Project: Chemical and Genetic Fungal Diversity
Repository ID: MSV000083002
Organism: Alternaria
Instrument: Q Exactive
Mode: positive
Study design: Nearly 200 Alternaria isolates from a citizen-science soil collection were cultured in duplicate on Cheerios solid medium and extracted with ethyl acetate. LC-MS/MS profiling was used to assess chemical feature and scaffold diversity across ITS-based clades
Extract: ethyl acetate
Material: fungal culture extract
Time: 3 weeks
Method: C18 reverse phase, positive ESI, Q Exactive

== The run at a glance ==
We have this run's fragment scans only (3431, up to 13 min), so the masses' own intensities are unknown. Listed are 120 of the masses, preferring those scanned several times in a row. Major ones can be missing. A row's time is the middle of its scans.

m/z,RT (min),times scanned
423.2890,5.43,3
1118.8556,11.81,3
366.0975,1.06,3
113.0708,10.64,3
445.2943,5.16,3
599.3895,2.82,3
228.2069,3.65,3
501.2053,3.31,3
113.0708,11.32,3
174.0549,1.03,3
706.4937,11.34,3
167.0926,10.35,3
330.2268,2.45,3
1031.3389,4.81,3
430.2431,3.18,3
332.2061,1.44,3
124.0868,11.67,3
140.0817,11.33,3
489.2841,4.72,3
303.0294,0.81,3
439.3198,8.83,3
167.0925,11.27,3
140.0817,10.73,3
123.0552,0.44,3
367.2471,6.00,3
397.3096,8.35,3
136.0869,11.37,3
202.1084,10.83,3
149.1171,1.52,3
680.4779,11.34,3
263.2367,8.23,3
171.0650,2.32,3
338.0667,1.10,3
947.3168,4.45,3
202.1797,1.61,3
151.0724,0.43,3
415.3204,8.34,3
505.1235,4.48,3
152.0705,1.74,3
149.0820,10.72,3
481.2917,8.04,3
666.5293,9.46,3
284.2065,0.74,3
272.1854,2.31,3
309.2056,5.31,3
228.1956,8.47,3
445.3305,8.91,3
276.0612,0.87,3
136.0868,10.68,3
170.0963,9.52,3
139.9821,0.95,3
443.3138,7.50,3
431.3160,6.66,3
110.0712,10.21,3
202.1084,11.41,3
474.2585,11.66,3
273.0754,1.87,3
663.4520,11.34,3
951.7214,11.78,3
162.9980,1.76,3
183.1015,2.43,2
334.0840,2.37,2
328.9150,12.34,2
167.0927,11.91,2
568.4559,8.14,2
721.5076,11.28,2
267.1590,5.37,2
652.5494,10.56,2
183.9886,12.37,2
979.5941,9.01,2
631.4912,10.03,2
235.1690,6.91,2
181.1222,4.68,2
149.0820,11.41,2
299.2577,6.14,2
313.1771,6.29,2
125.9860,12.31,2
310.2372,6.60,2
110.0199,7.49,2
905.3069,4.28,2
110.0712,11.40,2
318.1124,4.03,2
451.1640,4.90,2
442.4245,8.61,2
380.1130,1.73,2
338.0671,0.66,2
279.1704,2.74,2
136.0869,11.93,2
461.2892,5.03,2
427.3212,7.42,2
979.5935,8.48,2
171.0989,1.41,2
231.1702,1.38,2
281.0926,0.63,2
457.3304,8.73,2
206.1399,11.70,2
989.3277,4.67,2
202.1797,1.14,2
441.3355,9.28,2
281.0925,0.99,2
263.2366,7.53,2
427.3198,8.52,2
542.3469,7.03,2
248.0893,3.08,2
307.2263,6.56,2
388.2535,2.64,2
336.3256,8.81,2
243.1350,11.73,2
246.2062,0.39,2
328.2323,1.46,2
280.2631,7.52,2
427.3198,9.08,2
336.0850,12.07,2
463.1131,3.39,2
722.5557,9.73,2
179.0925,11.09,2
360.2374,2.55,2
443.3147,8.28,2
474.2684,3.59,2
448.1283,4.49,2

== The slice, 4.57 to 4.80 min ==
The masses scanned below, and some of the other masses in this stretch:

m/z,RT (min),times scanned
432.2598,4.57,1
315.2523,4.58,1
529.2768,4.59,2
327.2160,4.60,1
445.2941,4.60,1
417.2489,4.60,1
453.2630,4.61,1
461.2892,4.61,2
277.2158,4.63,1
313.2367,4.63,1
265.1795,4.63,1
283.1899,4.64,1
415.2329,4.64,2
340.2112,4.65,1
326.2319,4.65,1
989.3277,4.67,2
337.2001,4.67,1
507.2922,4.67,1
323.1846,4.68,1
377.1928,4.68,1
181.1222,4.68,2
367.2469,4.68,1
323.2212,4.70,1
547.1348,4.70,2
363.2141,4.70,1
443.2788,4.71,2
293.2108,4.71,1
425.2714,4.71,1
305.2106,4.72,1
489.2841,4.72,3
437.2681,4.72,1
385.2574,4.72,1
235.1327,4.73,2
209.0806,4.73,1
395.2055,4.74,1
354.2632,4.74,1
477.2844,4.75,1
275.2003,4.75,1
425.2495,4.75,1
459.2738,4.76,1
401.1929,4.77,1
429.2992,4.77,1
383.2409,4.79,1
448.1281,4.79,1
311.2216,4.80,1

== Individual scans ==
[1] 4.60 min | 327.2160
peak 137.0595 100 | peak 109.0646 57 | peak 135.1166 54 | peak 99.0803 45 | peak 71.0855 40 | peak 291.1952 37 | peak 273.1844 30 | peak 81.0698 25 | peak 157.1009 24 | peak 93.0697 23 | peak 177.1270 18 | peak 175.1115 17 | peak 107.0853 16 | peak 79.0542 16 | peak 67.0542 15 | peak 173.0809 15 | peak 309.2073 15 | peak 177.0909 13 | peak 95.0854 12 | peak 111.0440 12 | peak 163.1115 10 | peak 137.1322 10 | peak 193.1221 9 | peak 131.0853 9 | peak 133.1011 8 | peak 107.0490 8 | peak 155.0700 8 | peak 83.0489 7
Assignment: The ion is C18H31O5+. Confidence 0.97.
Peak formulas, by exact mass:
- 67.0542 = C5H7+
- 71.0855 = C5H11+
- 79.0542 = C6H7+
- 81.0698 = C6H9+
- 83.0489 = C5H7O+
- 93.0697 = C7H9+
- 95.0854 = C7H11+
- 99.0803 = C6H11O+
- 107.0490 = C7H7O+
- 107.0853 = C8H11+
- 109.0646 = C7H9O+
- 111.0440 = C6H7O2+
- 131.0853 = C10H11+
- 133.1011 = C10H13+
- 135.1166 = C10H15+
- 137.0595 = C8H9O2+
- 137.1322 = C10H17+
- 155.0700 = C8H11O3+
- 157.1009 = C12H13+
- 163.1115 = C11H15O+
- 173.0809 = C8H13O4+
- 175.1115 = C12H15O+
- 177.0909 = C11H13O2+
- 177.1270 = C12H17O+
- 193.1221 = C12H17O2+
- 273.1844 = C18H25O2+ (3 H2O lost)
- 291.1952 = C18H27O3+ (2 H2O lost)

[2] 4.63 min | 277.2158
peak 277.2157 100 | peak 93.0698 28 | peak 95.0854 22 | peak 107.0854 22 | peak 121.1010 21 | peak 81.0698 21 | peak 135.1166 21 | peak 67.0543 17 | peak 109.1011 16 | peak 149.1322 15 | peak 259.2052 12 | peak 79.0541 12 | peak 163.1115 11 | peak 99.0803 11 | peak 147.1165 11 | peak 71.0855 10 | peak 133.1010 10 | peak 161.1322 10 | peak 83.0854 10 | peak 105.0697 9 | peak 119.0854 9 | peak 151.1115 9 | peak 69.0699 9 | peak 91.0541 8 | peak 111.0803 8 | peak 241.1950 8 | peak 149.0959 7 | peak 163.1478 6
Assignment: The ion is C18H29O2+. Confidence 1.00.
Peak formulas, by exact mass:
- 67.0543 = C5H7+
- 69.0699 = C5H9+
- 71.0855 = C5H11+
- 79.0541 = C6H7+
- 81.0698 = C6H9+
- 83.0854 = C6H11+
- 91.0541 = C7H7+
- 93.0698 = C7H9+
- 95.0854 = C7H11+
- 99.0803 = C6H11O+
- 105.0697 = C8H9+
- 107.0854 = C8H11+
- 109.1011 = C8H13+
- 111.0803 = C7H11O+
- 119.0854 = C9H11+
- 133.1010 = C10H13+
- 135.1166 = C10H15+
- 147.1165 = C11H15+
- 149.0959 = C10H13O+
- 149.1322 = C11H17+
- 151.1115 = C10H15O+
- 161.1322 = C12H17+
- 163.1115 = C11H15O+
- 163.1478 = C12H19+
- 241.1950 = C18H25+ (2 H2O lost)
- 259.2052 = C18H27O+ (H2O lost)
- 277.2157 = C18H29O2+ precursor

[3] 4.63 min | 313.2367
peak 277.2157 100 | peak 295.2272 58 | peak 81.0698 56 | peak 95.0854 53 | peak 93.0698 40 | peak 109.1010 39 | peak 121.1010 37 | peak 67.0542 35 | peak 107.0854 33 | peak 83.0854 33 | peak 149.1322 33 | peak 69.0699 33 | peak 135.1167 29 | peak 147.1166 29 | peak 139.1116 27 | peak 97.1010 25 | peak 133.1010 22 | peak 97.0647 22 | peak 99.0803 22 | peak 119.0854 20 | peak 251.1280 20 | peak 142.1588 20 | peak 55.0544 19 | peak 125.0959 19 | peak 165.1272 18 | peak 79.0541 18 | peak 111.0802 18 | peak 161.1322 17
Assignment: The ion is C18H33O4+. Confidence 1.00.
Peak formulas, by exact mass:
- 55.0544 = C4H7+
- 67.0542 = C5H7+
- 69.0699 = C5H9+
- 79.0541 = C6H7+
- 81.0698 = C6H9+
- 83.0854 = C6H11+
- 93.0698 = C7H9+
- 95.0854 = C7H11+
- 97.0647 = C6H9O+
- 97.1010 = C7H13+
- 99.0803 = C6H11O+
- 107.0854 = C8H11+
- 109.1010 = C8H13+
- 111.0802 = C7H11O+
- 119.0854 = C9H11+
- 125.0959 = C8H13O+
- 133.1010 = C10H13+
- 135.1167 = C10H15+
- 139.1116 = C9H15O+
- 147.1166 = C11H15+
- 149.1322 = C11H17+
- 161.1322 = C12H17+
- 165.1272 = C11H17O+
- 277.2157 = C18H29O2+ (2 H2O lost)
- 295.2272 = C18H31O3+ (H2O lost)

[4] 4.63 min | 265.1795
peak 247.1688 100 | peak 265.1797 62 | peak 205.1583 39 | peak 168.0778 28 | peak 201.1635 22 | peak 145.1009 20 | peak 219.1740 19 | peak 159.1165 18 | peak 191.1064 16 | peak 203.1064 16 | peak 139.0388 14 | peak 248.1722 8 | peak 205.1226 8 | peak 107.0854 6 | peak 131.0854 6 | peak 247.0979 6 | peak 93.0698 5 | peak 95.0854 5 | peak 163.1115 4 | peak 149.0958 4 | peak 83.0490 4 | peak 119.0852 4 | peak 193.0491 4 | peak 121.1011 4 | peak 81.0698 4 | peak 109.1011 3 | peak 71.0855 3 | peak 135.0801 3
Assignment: The ion is C16H25O3+. Confidence 1.00.
Peak formulas, by exact mass:
- 83.0490 = C5H7O+
- 93.0698 = C7H9+
- 95.0854 = C7H11+
- 107.0854 = C8H11+
- 119.0852 = C9H11+
- 131.0854 = C10H11+
- 139.0388 = C7H7O3+
- 145.1009 = C11H13+
- 149.0958 = C10H13O+
- 159.1165 = C12H15+
- 163.1115 = C11H15O+
- 168.0778 = C9H12O3+•
- 191.1064 = C12H15O2+ (C4H10O lost)
- 201.1635 = C15H21+ (CH2O2 + H2O lost)
- 203.1064 = C13H15O2+
- 205.1226 = C13H17O2+ (C3H8O lost)
- 205.1583 = C14H21O+ (C2H4O2 lost)
- 219.1740 = C15H23O+ (CH2O2 lost)
- 247.1688 = C16H23O2+ (H2O lost)
- 265.1797 = C16H25O3+ precursor

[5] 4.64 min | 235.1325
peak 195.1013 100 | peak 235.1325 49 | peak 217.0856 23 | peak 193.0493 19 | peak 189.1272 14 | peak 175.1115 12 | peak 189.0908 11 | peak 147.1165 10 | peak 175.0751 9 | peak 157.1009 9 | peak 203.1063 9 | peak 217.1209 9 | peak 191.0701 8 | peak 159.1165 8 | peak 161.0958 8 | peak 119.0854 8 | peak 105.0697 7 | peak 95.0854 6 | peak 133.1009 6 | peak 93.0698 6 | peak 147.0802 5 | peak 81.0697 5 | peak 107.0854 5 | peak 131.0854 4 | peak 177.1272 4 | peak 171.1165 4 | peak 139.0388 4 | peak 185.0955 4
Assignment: The ion is C14H19O3+. Confidence 0.99.
Peak formulas, by exact mass:
- 81.0697 = C6H9+
- 93.0698 = C7H9+
- 95.0854 = C7H11+
- 105.0697 = C8H9+
- 107.0854 = C8H11+
- 119.0854 = C9H11+
- 131.0854 = C10H11+
- 133.1009 = C10H13+
- 139.0388 = C7H7O3+ (C7H12 lost)
- 147.0802 = C10H11O+ (C4H8O2 lost)
- 147.1165 = C11H15+ (C3H4O3 lost)
- 157.1009 = C12H13+ (C2H6O3 lost)
- 159.1165 = C12H15+ (C2H4O3 lost)
- 161.0958 = C11H13O+ (C3H6O2 lost)
- 171.1165 = C13H15+ (CH2O2 + H2O lost)
- 175.0751 = C11H11O2+ (C3H8O lost)
- 175.1115 = C12H15O+ (C2H4O2 lost)
- 177.1272 = C12H17O+ (C2H2O2 lost)
- 185.0955 = C13H13O+
- 189.0908 = C12H13O2+ (C2H6O lost)
- 189.1272 = C13H17O+ (CH2O2 lost)
- 191.0701 = C11H11O3+ (C3H8 lost)
- 195.1013 = C11H15O3+ (C3H4 lost)
- 203.1063 = C13H15O2+ (CH4O lost)
- 235.1325 = C14H19O3+ precursor

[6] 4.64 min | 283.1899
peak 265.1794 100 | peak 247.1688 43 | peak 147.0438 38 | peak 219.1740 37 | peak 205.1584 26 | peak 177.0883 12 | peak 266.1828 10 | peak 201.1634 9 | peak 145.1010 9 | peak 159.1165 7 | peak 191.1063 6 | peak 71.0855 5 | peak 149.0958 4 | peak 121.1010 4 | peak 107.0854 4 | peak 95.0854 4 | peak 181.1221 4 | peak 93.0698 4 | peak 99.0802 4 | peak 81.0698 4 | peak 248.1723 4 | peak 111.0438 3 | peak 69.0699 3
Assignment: Likely formula C16H26O4 ([M+H]+, ion C16H27O4+). Confidence 0.96.
Peak formulas, by exact mass:
- 71.0855 = C5H11+
- 107.0854 = C8H11+
- 145.1010 = C11H13+
- 147.0438 = C9H7O2+
- 149.0958 = C10H13O+
- 201.1634 = C15H21+
- 205.1584 = C14H21O+ (C2H6O3 lost)
- 219.1740 = C15H23O+ (CH2O2 + H2O lost)
- 247.1688 = C16H23O2+ (2 H2O lost)
- 265.1794 = C16H25O3+ (H2O lost)

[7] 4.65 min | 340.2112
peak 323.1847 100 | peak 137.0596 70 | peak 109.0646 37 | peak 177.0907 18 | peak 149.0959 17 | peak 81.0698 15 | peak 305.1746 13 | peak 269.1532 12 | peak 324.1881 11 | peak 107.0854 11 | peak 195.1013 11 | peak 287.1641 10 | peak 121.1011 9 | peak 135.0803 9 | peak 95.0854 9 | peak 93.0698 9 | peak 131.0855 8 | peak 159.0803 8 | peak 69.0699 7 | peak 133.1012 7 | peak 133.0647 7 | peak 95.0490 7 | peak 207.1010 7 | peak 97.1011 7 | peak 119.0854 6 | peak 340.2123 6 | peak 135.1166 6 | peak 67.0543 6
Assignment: Likely formula C18H26O5 ([M+NH4]+, ion C18H30NO5+). Confidence 0.93.
Peak formulas, by exact mass:
- 67.0543 = C5H7+
- 69.0699 = C5H9+
- 81.0698 = C6H9+
- 93.0698 = C7H9+
- 95.0490 = C6H7O+
- 95.0854 = C7H11+
- 97.1011 = C7H13+
- 107.0854 = C8H11+
- 109.0646 = C7H9O+
- 119.0854 = C9H11+
- 131.0855 = C10H11+
- 133.0647 = C9H9O+
- 133.1012 = C10H13+
- 135.0803 = C9H11O+
- 135.1166 = C10H15+
- 137.0596 = C8H9O2+
- 149.0959 = C10H13O+
- 159.0803 = C11H11O+
- 177.0907 = C11H13O2+
- 195.1013 = C11H15O3+
- 207.1010 = C12H15O3+
- 269.1532 = C18H21O2+
- 287.1641 = C18H23O3+ (2 H2O + NH3 lost)
- 305.1746 = C18H25O4+ (H2O + NH3 lost)
- 323.1847 = C18H27O5+ (NH3 lost)
- 340.2123 = C18H30NO5+ precursor

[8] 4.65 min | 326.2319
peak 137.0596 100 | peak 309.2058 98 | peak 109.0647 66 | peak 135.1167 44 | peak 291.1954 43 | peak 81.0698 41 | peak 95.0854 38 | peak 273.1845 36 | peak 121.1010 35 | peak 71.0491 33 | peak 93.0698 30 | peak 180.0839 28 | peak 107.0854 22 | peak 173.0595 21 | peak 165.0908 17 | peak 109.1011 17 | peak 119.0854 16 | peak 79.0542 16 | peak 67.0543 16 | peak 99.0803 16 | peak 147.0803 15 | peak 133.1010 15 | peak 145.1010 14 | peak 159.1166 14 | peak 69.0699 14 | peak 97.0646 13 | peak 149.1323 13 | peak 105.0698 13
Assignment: Likely formula C18H28O4 ([M+NH4]+, ion C18H32NO4+). Confidence 0.73.
Peak formulas, by exact mass:
- 67.0543 = C5H7+
- 69.0699 = C5H9+
- 71.0491 = C4H7O+
- 79.0542 = C6H7+
- 81.0698 = C6H9+
- 93.0698 = C7H9+
- 95.0854 = C7H11+
- 97.0646 = C6H9O+
- 99.0803 = C6H11O+
- 105.0698 = C8H9+
- 107.0854 = C8H11+
- 109.0647 = C7H9O+
- 109.1011 = C8H13+
- 119.0854 = C9H11+
- 133.1010 = C10H13+
- 135.1167 = C10H15+
- 137.0596 = C8H9O2+
- 145.1010 = C11H13+
- 147.0803 = C10H11O+
- 149.1323 = C11H17+
- 159.1166 = C12H15+
- 165.0908 = C10H13O2+
- 173.0595 = C11H9O2+
- 273.1845 = C18H25O2+ (2 H2O + NH3 lost)
- 291.1954 = C18H27O3+ (H2O + NH3 lost)
- 309.2058 = C18H29O4+ (NH3 lost)

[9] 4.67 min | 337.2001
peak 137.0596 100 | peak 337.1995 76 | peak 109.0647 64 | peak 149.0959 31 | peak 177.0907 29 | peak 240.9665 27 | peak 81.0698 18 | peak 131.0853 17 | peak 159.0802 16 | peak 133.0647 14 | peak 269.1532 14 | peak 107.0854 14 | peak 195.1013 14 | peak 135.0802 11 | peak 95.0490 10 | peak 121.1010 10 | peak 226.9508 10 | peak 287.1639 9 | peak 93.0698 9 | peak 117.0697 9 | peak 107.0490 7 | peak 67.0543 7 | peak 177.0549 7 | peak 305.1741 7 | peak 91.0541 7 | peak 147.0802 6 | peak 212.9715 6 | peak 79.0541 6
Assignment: The ion is C19H29O5+. Confidence 0.95.
Peak formulas, by exact mass:
- 67.0543 = C5H7+
- 79.0541 = C6H7+
- 81.0698 = C6H9+
- 91.0541 = C7H7+
- 93.0698 = C7H9+
- 95.0490 = C6H7O+
- 107.0490 = C7H7O+
- 107.0854 = C8H11+
- 109.0647 = C7H9O+
- 117.0697 = C9H9+
- 131.0853 = C10H11+
- 133.0647 = C9H9O+
- 135.0802 = C9H11O+
- 137.0596 = C8H9O2+
- 147.0802 = C10H11O+
- 149.0959 = C10H13O+
- 159.0802 = C11H11O+
- 177.0549 = C10H9O3+
- 177.0907 = C11H13O2+
- 195.1013 = C11H15O3+
- 269.1532 = C18H21O2+
- 287.1639 = C18H23O3+
- 305.1741 = C18H25O4+ (CH4O lost)
- 337.1995 = C19H29O5+ precursor

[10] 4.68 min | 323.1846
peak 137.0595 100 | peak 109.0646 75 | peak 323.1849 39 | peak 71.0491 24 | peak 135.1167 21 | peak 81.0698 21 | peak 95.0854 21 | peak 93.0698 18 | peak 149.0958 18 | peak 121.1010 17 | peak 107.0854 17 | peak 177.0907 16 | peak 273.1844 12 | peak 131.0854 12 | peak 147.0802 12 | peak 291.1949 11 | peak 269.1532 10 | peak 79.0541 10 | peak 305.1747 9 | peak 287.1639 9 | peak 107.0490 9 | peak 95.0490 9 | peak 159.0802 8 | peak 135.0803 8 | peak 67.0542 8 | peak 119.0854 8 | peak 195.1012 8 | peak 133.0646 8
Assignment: Appears at about the same time as scan 7, and together they fit one molecule, C18H26O5, as [M+NH4]+ there and [M+H]+ here. So this ion is probably C18H27O5+.
Peak formulas, by exact mass:
- 67.0542 = C5H7+
- 71.0491 = C4H7O+
- 79.0541 = C6H7+
- 81.0698 = C6H9+
- 93.0698 = C7H9+
- 95.0490 = C6H7O+
- 95.0854 = C7H11+
- 107.0490 = C7H7O+
- 107.0854 = C8H11+
- 109.0646 = C7H9O+
- 119.0854 = C9H11+
- 131.0854 = C10H11+
- 133.0646 = C9H9O+
- 135.0803 = C9H11O+
- 135.1167 = C10H15+
- 137.0595 = C8H9O2+
- 147.0802 = C10H11O+
- 149.0958 = C10H13O+
- 159.0802 = C11H11O+
- 177.0907 = C11H13O2+
- 195.1012 = C11H15O3+
- 269.1532 = C18H21O2+ (3 H2O lost)
- 287.1639 = C18H23O3+ (2 H2O lost)
- 305.1747 = C18H25O4+ (H2O lost)
- 323.1849 = C18H27O5+ precursor

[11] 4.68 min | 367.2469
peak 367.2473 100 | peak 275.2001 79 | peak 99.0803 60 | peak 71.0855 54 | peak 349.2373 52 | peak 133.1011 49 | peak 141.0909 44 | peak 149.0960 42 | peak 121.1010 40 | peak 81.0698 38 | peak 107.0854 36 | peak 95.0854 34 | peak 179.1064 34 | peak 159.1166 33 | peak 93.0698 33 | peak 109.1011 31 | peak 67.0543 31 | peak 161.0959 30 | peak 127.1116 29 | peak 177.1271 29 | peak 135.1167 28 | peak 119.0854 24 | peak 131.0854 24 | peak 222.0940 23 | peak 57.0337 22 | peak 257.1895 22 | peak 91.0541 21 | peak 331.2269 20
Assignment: The ion is C21H35O5+. Confidence 1.00.
Peak formulas, by exact mass:
- 57.0337 = C3H5O+
- 67.0543 = C5H7+
- 71.0855 = C5H11+
- 81.0698 = C6H9+
- 91.0541 = C7H7+
- 93.0698 = C7H9+
- 95.0854 = C7H11+
- 99.0803 = C6H11O+
- 107.0854 = C8H11+
- 109.1011 = C8H13+
- 119.0854 = C9H11+
- 127.1116 = C8H15O+
- 131.0854 = C10H11+
- 133.1011 = C10H13+
- 135.1167 = C10H15+
- 141.0909 = C8H13O2+
- 149.0960 = C10H13O+
- 159.1166 = C12H15+
- 161.0959 = C11H13O+
- 177.1271 = C12H17O+
- 179.1064 = C11H15O2+
- 257.1895 = C18H25O+
- 275.2001 = C18H27O2+ (C3H8O3 lost)
- 331.2269 = C21H31O3+ (2 H2O lost)
- 349.2373 = C21H33O4+ (H2O lost)
- 367.2473 = C21H35O5+ precursor

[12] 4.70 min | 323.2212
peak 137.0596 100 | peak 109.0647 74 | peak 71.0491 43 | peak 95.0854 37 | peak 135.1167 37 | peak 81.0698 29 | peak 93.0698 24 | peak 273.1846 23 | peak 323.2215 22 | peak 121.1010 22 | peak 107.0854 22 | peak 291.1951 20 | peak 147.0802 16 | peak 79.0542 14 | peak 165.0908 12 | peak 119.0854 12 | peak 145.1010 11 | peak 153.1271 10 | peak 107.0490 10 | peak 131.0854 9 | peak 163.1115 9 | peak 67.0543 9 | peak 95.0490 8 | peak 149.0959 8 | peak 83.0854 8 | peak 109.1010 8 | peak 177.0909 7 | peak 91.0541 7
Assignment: The ion is C19H31O4+. Confidence 1.00.
Peak formulas, by exact mass:
- 67.0543 = C5H7+
- 71.0491 = C4H7O+
- 79.0542 = C6H7+
- 81.0698 = C6H9+
- 83.0854 = C6H11+
- 91.0541 = C7H7+
- 93.0698 = C7H9+
- 95.0490 = C6H7O+
- 95.0854 = C7H11+
- 107.0490 = C7H7O+
- 107.0854 = C8H11+
- 109.0647 = C7H9O+
- 109.1010 = C8H13+
- 119.0854 = C9H11+
- 131.0854 = C10H11+
- 135.1167 = C10H15+
- 137.0596 = C8H9O2+
- 145.1010 = C11H13+
- 147.0802 = C10H11O+
- 149.0959 = C10H13O+
- 153.1271 = C10H17O+
- 163.1115 = C11H15O+
- 165.0908 = C10H13O2+
- 177.0909 = C11H13O2+
- 273.1846 = C18H25O2+
- 291.1951 = C18H27O3+ (CH4O lost)
- 323.2215 = C19H31O4+ precursor

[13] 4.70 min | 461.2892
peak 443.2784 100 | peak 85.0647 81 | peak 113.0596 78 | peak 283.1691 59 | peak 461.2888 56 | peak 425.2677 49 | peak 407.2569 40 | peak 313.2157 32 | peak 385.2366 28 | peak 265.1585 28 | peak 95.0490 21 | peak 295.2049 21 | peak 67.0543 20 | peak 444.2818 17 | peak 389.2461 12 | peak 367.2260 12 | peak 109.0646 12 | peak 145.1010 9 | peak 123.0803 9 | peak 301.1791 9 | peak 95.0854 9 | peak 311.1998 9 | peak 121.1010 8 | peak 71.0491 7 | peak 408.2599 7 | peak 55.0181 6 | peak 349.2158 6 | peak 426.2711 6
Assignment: The ion is C27H41O6+. Confidence 1.00.
Peak formulas, by exact mass:
- 55.0181 = C3H3O+
- 67.0543 = C5H7+
- 71.0491 = C4H7O+
- 85.0647 = C5H9O+
- 95.0490 = C6H7O+
- 95.0854 = C7H11+
- 109.0646 = C7H9O+
- 113.0596 = C6H9O2+
- 123.0803 = C8H11O+
- 145.1010 = C11H13+
- 283.1691 = C19H23O2+
- 295.2049 = C21H27O+
- 301.1791 = C19H25O3+
- 311.1998 = C21H27O2+
- 313.2157 = C21H29O2+
- 349.2158 = C24H29O2+
- 367.2260 = C24H31O3+
- 385.2366 = C24H33O4+ (C3H8O2 lost)
- 389.2461 = C27H33O2+
- 407.2569 = C27H35O3+ (3 H2O lost)
- 425.2677 = C27H37O4+ (2 H2O lost)
- 443.2784 = C27H39O5+ (H2O lost)
- 461.2888 = C27H41O6+ precursor

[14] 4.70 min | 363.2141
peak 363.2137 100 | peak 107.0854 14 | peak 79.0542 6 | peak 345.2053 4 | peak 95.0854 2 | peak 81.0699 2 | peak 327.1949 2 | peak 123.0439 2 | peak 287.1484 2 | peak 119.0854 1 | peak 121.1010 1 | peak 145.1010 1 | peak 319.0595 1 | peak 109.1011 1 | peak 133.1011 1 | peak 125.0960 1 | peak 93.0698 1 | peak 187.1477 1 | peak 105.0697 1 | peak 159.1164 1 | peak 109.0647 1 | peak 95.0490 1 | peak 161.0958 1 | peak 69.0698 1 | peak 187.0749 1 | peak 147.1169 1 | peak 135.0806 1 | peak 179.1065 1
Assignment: The ion is C19H32NaO5+. This ion alone may not settle the call. Confidence 0.96.
Peak formulas, by exact mass:
- 69.0698 = C5H9+
- 79.0542 = C6H7+
- 81.0699 = C6H9+
- 93.0698 = C7H9+
- 95.0490 = C6H7O+
- 95.0854 = C7H11+
- 105.0697 = C8H9+
- 107.0854 = C8H11+
- 109.0647 = C7H9O+
- 109.1011 = C8H13+
- 119.0854 = C9H11+
- 123.0439 = C7H7O2+
- 125.0960 = C8H13O+
- 133.1011 = C10H13+
- 135.0806 = C9H11O+
- 145.1010 = C11H13+
- 147.1169 = C11H15+
- 159.1164 = C12H15+
- 161.0958 = C11H13O+
- 179.1065 = C11H15O2+
- 187.0749 = C12H11O2+
- 187.1477 = C14H19+
- 363.2137 = C19H32NaO5+ precursor

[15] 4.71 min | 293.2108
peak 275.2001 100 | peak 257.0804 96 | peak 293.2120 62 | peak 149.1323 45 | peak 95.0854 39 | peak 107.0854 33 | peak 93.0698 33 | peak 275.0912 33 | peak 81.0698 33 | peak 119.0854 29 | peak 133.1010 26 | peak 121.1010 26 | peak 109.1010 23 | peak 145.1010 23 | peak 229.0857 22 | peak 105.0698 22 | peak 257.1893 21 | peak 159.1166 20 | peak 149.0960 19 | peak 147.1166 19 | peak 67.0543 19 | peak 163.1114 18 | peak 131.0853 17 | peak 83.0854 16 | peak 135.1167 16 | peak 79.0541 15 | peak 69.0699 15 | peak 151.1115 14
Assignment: The ion is C18H29O3+. Confidence 0.99.
Peak formulas, by exact mass:
- 67.0543 = C5H7+
- 69.0699 = C5H9+
- 79.0541 = C6H7+
- 81.0698 = C6H9+
- 83.0854 = C6H11+
- 93.0698 = C7H9+
- 95.0854 = C7H11+
- 105.0698 = C8H9+
- 107.0854 = C8H11+
- 109.1010 = C8H13+
- 119.0854 = C9H11+
- 131.0853 = C10H11+
- 133.1010 = C10H13+
- 135.1167 = C10H15+
- 145.1010 = C11H13+
- 147.1166 = C11H15+
- 149.0960 = C10H13O+
- 149.1323 = C11H17+
- 151.1115 = C10H15O+
- 159.1166 = C12H15+
- 163.1114 = C11H15O+
- 257.1893 = C18H25O+ (2 H2O lost)
- 275.2001 = C18H27O2+ (H2O lost)
- 293.2120 = C18H29O3+ precursor

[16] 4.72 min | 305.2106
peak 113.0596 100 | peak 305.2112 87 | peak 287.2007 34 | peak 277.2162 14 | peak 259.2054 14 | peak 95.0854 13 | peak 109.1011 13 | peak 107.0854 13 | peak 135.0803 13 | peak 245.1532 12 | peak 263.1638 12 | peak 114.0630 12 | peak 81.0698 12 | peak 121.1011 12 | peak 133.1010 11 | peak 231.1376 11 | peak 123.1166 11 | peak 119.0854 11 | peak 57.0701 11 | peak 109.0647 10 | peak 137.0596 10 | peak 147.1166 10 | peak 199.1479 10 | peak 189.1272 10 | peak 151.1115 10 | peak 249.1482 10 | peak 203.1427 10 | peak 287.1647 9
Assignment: The ion is C19H29O3+. Confidence 0.99.
Peak formulas, by exact mass:
- 57.0701 = C4H9+
- 81.0698 = C6H9+
- 95.0854 = C7H11+
- 107.0854 = C8H11+
- 109.0647 = C7H9O+
- 109.1011 = C8H13+
- 113.0596 = C6H9O2+
- 119.0854 = C9H11+
- 133.1010 = C10H13+
- 135.0803 = C9H11O+
- 137.0596 = C8H9O2+
- 147.1166 = C11H15+
- 151.1115 = C10H15O+
- 189.1272 = C13H17O+
- 199.1479 = C15H19+
- 203.1427 = C14H19O+
- 231.1376 = C15H19O2+ (C4H10O lost)
- 245.1532 = C16H21O2+ (C3H8O lost)
- 249.1482 = C15H21O3+ (C4H8 lost)
- 259.2054 = C18H27O+ (CH2O2 lost)
- 263.1638 = C16H23O3+ (C3H6 lost)
- 277.2162 = C18H29O2+ (CO lost)
- 287.2007 = C19H27O2+ (H2O lost)
- 305.2112 = C19H29O3+ precursor

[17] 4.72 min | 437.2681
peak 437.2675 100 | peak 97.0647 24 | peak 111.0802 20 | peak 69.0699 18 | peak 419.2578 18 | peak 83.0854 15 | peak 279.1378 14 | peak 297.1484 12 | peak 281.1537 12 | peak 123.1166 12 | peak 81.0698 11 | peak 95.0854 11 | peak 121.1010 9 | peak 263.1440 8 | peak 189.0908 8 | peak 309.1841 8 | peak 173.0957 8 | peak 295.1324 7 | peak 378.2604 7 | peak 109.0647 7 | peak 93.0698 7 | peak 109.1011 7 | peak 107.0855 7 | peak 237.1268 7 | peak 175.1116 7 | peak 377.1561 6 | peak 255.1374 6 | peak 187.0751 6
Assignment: Best ion formula, uncertain: C28H37O4+. Confidence 0.74.
Peak formulas, by exact mass:
- 69.0699 = C5H9+
- 81.0698 = C6H9+
- 83.0854 = C6H11+
- 93.0698 = C7H9+
- 95.0854 = C7H11+
- 97.0647 = C6H9O+
- 107.0855 = C8H11+
- 109.0647 = C7H9O+
- 109.1011 = C8H13+
- 111.0802 = C7H11O+
- 173.0957 = C12H13O+
- 175.1116 = C12H15O+
- 187.0751 = C12H11O2+
- 189.0908 = C12H13O2+
- 237.1268 = C17H17O+
- 255.1374 = C17H19O2+
- 279.1378 = C19H19O2+
- 281.1537 = C19H21O2+
- 295.1324 = C19H19O3+
- 297.1484 = C19H21O3+
- 309.1841 = C21H25O2+
- 419.2578 = C28H35O3+ (H2O lost)
- 437.2675 = C28H37O4+ precursor

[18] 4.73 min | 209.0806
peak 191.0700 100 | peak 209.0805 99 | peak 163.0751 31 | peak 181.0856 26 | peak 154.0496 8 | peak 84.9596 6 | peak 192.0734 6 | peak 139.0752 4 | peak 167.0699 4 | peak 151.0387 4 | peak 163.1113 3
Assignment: Likely formula C11H12O4 ([M+H]+, ion C11H13O4+). Confidence 0.85.
Peak formulas, by exact mass:
- 139.0752 = C8H11O2+ (C3H2O2 lost)
- 163.0751 = C10H11O2+ (CH2O2 lost)
- 181.0856 = C10H13O3+ (CO lost)
- 191.0700 = C11H11O3+ (H2O lost)
- 209.0805 = C11H13O4+ precursor
Chance of each structure for C11H12O4 [M+H]+:
- 6-Methoxymellein, COc1cc(O)c2c(c1)CC(C)OC2=O (0.06)
- Monaschromone, Cc1c(O)cc2c(c1O)C(=O)OC(C)C2 (0.04)
- 2,4-dihydroxy-3-methyl-6-(2-oxopropyl)benzaldehyde, CC(=O)Cc1cc(O)c(C)c(O)c1C=O (0.03)
- something else (0.87)

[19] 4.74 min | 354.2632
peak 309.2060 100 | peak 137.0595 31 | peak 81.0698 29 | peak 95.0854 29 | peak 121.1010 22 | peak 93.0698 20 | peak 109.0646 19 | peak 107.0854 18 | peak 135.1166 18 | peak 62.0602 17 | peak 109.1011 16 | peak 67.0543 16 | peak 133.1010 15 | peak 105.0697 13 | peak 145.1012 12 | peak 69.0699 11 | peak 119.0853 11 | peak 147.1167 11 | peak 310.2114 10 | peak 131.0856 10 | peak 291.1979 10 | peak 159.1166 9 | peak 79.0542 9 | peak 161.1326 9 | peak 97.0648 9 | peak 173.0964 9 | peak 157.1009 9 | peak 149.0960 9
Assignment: The ion is C20H36NO4+. Confidence 1.00.
Peak formulas, by exact mass:
- 62.0602 = C2H8NO+
- 67.0543 = C5H7+
- 69.0699 = C5H9+
- 79.0542 = C6H7+
- 81.0698 = C6H9+
- 93.0698 = C7H9+
- 95.0854 = C7H11+
- 97.0648 = C6H9O+
- 105.0697 = C8H9+
- 107.0854 = C8H11+
- 109.0646 = C7H9O+
- 109.1011 = C8H13+
- 119.0853 = C9H11+
- 131.0856 = C10H11+
- 133.1010 = C10H13+
- 135.1166 = C10H15+
- 137.0595 = C8H9O2+
- 145.1012 = C11H13+
- 147.1167 = C11H15+
- 149.0960 = C10H13O+
- 157.1009 = C12H13+
- 159.1166 = C12H15+
- 161.1326 = C12H17+
- 173.0964 = C12H13O+
- 309.2060 = C18H29O4+ (C2H7N lost)

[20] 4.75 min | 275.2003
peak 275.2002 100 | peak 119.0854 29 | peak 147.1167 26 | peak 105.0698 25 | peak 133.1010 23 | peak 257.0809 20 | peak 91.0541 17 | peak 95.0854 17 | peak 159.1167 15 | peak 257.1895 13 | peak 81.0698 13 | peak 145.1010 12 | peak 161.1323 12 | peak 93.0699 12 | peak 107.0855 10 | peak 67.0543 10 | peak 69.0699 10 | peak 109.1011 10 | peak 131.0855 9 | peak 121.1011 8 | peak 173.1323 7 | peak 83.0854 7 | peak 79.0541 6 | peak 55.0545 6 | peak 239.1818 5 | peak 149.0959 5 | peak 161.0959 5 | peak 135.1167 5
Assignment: The ion is C18H27O2+. Confidence 1.00. Likely class: Fatty Acyls.
Peak formulas, by exact mass:
- 55.0545 = C4H7+
- 67.0543 = C5H7+
- 69.0699 = C5H9+
- 79.0541 = C6H7+
- 81.0698 = C6H9+
- 83.0854 = C6H11+
- 91.0541 = C7H7+
- 93.0699 = C7H9+
- 95.0854 = C7H11+
- 105.0698 = C8H9+
- 107.0855 = C8H11+
- 109.1011 = C8H13+
- 119.0854 = C9H11+
- 131.0855 = C10H11+
- 133.1010 = C10H13+
- 135.1167 = C10H15+
- 145.1010 = C11H13+
- 147.1167 = C11H15+
- 149.0959 = C10H13O+
- 159.1167 = C12H15+
- 161.0959 = C11H13O+
- 161.1323 = C12H17+
- 173.1323 = C13H17+
- 257.1895 = C18H25O+ (H2O lost)
- 275.2002 = C18H27O2+ precursor

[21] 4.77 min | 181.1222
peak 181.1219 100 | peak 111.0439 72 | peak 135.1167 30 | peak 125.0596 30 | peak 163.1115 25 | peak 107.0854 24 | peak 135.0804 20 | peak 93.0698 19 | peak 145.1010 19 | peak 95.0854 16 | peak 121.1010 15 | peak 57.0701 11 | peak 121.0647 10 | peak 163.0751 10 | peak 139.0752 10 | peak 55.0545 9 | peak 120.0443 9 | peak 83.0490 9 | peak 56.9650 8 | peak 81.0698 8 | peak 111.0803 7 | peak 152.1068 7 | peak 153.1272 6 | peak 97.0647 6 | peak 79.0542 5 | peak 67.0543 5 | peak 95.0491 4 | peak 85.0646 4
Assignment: Likely formula C11H16O2 ([M+H]+, ion C11H17O2+). Confidence 0.83.
Peak formulas, by exact mass:
- 55.0545 = C4H7+
- 57.0701 = C4H9+
- 67.0543 = C5H7+
- 79.0542 = C6H7+
- 81.0698 = C6H9+
- 83.0490 = C5H7O+ (C6H10O lost)
- 85.0646 = C5H9O+ (C6H8O lost)
- 93.0698 = C7H9+ (C4H8O2 lost)
- 95.0491 = C6H7O+ (C5H10O lost)
- 95.0854 = C7H11+ (C4H6O2 lost)
- 97.0647 = C6H9O+ (C5H8O lost)
- 107.0854 = C8H11+ (C3H6O2 lost)
- 111.0439 = C6H7O2+ (C5H10 lost)
- 111.0803 = C7H11O+ (C4H6O lost)
- 121.0647 = C8H9O+ (C3H8O lost)
- 125.0596 = C7H9O2+ (C4H8 lost)
- 135.0804 = C9H11O+ (C2H6O lost)
- 135.1167 = C10H15+ (CH2O2 lost)
- 139.0752 = C8H11O2+ (C3H6 lost)
- 145.1010 = C11H13+ (2 H2O lost)
- 153.1272 = C10H17O+ (CO lost)
- 163.1115 = C11H15O+ (H2O lost)
- 181.1219 = C11H17O2+ precursor

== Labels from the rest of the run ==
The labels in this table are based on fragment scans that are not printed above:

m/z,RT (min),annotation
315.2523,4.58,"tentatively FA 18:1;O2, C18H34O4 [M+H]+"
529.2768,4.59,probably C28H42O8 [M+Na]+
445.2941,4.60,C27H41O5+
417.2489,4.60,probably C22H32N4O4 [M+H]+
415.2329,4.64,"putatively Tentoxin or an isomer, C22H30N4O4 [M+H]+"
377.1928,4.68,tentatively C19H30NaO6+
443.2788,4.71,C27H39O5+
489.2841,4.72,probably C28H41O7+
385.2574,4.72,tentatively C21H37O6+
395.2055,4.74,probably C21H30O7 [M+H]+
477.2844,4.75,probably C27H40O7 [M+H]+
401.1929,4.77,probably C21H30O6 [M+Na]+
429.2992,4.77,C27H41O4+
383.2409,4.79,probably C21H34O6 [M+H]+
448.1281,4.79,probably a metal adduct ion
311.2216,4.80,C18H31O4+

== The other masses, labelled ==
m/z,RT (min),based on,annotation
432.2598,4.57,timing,probably [M+NH4]+ of the molecule that gives 415.2329 (putatively Tentoxin or an isomer)
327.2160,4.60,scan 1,C18H31O5+
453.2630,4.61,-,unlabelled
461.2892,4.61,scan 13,C27H41O6+
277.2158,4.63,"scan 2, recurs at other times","C18H29O2+ (perhaps background, or a peak's tail)"
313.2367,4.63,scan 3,C18H33O4+
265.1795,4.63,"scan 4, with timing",probably [M+H-H2O]+ of the molecule that gives 283.1899 (C16H26O4)
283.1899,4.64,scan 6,probably C16H26O4 [M+H]+
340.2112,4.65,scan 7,probably C18H26O5 [M+NH4]+
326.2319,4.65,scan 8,probably C18H28O4 [M+NH4]+
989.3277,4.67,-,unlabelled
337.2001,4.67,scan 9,C19H29O5+
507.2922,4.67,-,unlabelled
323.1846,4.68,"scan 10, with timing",probably [M+H]+ of the molecule that gives 340.2112 (C18H26O5)
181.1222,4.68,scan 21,probably C11H16O2 [M+H]+
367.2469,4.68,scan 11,C21H35O5+
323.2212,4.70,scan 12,C19H31O4+
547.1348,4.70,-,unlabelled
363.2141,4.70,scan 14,probably C19H32NaO5+
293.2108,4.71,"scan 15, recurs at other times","C18H29O3+ (perhaps background, or a peak's tail)"
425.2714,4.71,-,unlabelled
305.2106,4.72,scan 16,C19H29O3+
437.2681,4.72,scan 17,tentatively C28H37O4+
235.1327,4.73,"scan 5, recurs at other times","C14H19O3+ (perhaps background, or a peak's tail)"
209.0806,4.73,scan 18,probably C11H12O4 [M+H]+
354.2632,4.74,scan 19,C20H36NO4+
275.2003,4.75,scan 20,C18H27O2+
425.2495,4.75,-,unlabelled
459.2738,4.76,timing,probably [M+H-H2O]+ of the molecule that gives 477.2844 (C27H40O7)

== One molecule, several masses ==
- At 4.64 min, 2 masses probably come from one molecule, C16H26O4: 283.1899 [M+H]+ and 265.1795 [M+H-H2O]+.
- At 4.64 min, 2 masses probably come from one molecule, putatively Tentoxin or an isomer (C22H30N4O4): 415.2329 [M+H]+ and 432.2598 [M+NH4]+.
- At 4.65 min, 2 masses probably come from one molecule, C18H26O5: 340.2112 [M+NH4]+ and 323.1846 [M+H]+.
- At 4.75 min, 2 masses probably come from one molecule, C27H40O7: 477.2844 [M+H]+ and 459.2738 [M+H-H2O]+.